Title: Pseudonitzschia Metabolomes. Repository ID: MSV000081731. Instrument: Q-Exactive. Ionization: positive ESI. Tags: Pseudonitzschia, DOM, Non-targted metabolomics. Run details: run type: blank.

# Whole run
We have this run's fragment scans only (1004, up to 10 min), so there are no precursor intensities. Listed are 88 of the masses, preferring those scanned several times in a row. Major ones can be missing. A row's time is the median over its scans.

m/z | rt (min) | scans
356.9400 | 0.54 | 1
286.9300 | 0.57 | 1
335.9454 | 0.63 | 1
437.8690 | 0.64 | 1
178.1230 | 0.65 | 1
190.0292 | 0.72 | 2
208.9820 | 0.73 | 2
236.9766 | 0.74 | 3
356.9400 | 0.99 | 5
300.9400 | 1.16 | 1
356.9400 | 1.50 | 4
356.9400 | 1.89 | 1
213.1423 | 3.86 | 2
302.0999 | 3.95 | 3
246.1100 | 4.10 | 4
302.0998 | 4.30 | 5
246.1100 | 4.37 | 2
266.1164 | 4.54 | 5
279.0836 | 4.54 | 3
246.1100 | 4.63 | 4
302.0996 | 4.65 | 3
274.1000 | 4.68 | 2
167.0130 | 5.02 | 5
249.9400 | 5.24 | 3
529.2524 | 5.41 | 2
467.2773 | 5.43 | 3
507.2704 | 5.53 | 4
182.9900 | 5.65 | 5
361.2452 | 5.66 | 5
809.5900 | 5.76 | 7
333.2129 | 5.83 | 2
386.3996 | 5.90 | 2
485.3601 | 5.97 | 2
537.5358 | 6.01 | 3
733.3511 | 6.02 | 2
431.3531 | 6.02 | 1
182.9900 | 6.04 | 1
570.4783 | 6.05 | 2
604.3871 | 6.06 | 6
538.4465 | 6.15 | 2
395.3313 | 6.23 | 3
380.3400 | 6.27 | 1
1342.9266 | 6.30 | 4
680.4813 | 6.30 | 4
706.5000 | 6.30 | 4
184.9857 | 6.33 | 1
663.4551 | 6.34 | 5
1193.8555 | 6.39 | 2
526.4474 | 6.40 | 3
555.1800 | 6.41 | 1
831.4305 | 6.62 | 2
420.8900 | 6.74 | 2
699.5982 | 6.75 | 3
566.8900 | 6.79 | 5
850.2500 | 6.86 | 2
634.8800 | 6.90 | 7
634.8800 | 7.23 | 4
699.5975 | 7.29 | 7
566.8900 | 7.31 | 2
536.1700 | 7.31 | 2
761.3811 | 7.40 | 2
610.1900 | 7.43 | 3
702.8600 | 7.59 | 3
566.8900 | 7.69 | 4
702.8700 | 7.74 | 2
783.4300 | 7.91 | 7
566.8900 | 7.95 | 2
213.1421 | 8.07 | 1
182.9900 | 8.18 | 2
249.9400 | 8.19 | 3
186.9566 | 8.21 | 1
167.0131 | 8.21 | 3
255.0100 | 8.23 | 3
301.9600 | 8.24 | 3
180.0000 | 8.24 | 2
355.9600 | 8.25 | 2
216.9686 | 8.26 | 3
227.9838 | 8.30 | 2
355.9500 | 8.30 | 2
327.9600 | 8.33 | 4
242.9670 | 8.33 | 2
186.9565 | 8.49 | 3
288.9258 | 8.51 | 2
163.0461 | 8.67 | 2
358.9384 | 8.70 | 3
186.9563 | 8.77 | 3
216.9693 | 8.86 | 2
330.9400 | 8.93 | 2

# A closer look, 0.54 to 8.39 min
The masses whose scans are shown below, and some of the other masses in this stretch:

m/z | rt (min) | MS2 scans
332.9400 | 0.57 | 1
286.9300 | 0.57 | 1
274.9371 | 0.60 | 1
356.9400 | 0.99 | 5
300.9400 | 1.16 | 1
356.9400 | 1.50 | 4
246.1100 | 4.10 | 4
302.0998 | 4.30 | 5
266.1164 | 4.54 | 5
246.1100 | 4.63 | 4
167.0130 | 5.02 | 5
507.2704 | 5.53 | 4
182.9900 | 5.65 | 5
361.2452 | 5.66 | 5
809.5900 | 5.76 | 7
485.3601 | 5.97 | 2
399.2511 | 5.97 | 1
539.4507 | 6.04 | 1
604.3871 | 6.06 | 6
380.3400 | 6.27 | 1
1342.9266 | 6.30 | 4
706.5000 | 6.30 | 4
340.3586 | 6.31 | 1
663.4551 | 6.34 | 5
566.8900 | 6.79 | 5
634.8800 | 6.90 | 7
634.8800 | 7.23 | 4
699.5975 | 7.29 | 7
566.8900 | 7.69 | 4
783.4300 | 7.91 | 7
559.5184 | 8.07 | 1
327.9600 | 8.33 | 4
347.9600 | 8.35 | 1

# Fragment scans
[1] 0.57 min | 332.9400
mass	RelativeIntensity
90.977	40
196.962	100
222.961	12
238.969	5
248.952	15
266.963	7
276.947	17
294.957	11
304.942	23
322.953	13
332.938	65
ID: Reads as inorganic or metal-containing ion. Confidence 0.80.

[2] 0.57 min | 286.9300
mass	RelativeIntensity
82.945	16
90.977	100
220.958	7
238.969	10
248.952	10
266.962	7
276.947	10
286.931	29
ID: Reads as inorganic or metal-containing ion. Confidence 0.80.

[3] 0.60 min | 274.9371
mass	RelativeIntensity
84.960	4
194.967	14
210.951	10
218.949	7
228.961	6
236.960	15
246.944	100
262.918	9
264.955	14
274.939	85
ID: Reads as inorganic or metal-containing ion. Confidence 0.80.

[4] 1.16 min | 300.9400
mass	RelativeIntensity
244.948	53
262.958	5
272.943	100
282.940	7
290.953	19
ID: Reads as inorganic or metal-containing ion. Confidence 0.80.

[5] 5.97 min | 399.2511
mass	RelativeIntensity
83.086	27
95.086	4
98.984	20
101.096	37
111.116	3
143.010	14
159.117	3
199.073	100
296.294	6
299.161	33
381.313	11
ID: Likely Tri(butoxyethyl)phosphate, CCCCOCCOP(=O)(OCCOCCCC)OCCOCCCC (C18H39O7P, [M+H]+). Confidence 0.89.
Assigned peaks:
- m/z 199.073 C6H16O5P+
- m/z 143.010 C2H8O5P+
- m/z 101.096 C6H13O+ (piece *CCOCCCC)
- m/z 98.984 H4O4P+
- m/z 83.086 C6H11+
Structure candidates for C18H39O7P [M+H]+, most likely first:
- Tri(butoxyethyl)phosphate, CCCCOCCOP(=O)(OCCOCCCC)OCCOCCCC, p=89%
- not listed, p=11%

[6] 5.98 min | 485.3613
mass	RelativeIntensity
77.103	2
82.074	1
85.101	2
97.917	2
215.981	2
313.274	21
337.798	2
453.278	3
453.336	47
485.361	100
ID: Neutral losses: CH4O to 453.336. Ranked ion formulas (unconfirmed): C31H49O4+, score 0.16.

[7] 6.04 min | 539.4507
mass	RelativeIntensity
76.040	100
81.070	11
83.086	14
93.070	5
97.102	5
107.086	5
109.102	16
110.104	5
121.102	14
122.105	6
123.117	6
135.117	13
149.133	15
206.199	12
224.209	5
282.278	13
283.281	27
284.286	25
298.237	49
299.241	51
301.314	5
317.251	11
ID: Unassigned.

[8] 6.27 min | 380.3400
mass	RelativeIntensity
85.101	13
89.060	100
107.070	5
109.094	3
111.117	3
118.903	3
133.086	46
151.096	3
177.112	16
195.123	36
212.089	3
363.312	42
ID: No confident match or formula.

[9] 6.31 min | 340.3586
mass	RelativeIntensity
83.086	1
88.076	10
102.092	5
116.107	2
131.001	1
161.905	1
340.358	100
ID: Tentatively Docosanamide, CCCCCCCCCCCCCCCCCCCCCC(N)=O or a related isomer (C22H45NO, [M+H]+). Confidence 0.68. Likely class: Fatty Acyls.
Assigned peaks:
- m/z 340.358 C22H46NO+ precursor
- m/z 116.107 C6H14NO+
- m/z 102.092 C5H12NO+
- m/z 88.076 C4H10NO+
- m/z 83.086 C6H11+

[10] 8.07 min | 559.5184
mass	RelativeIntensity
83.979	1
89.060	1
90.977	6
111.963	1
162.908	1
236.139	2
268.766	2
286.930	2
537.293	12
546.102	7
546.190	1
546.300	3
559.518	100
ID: Ion formula C34H68N2NaO2+; adduct and structure open. Another ion of the same compound would help confirm this.

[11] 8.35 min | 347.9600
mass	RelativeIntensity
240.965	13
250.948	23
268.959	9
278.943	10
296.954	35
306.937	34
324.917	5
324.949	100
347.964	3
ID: Reads as inorganic or metal-containing ion. Confidence 0.80.

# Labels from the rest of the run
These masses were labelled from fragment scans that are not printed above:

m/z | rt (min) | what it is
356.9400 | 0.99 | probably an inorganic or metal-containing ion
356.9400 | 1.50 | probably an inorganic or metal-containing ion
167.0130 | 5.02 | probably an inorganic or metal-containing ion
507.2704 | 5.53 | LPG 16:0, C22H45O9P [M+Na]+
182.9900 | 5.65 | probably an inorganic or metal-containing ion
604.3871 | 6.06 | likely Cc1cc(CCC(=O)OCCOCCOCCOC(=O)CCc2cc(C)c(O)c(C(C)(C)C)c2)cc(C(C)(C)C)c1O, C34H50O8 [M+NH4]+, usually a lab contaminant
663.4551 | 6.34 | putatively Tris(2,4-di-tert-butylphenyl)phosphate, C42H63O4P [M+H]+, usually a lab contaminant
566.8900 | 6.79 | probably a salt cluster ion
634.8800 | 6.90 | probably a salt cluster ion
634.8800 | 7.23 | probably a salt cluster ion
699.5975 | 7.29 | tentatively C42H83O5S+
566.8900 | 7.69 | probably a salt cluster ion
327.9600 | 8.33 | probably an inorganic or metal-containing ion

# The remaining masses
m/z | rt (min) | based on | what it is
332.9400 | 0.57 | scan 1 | probably an inorganic or metal-containing ion
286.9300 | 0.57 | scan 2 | probably an inorganic or metal-containing ion
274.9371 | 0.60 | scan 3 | probably an inorganic or metal-containing ion
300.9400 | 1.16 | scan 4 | probably an inorganic or metal-containing ion
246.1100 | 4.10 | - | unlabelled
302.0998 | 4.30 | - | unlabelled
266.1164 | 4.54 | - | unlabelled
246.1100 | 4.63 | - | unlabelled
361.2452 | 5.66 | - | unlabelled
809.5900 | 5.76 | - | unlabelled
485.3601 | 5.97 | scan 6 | unlabelled
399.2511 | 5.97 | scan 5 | likely Tri(butoxyethyl)phosphate, C18H39O7P [M+H]+, usually a lab contaminant
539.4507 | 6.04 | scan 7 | unlabelled
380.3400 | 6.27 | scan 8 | unlabelled
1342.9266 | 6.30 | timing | probably [2M+NH4]+ of the molecule that gives 663.4551 (putatively Tris(2,4-di-tert-butylphenyl)phosphate), usually a lab contaminant
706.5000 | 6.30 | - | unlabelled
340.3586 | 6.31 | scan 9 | tentatively Docosanamide or an isomer, C22H45NO [M+H]+, usually a lab contaminant
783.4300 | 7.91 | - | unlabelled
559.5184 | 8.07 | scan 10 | probably C34H68N2NaO2+
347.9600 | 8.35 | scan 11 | probably an inorganic or metal-containing ion

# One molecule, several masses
- At 6.34 min, 2 masses probably come from one molecule, putatively Tris(2,4-di-tert-butylphenyl)phosphate (C42H63O4P), usually a lab contaminant: 663.4551 [M+H]+ and 1342.9266 [2M+NH4]+.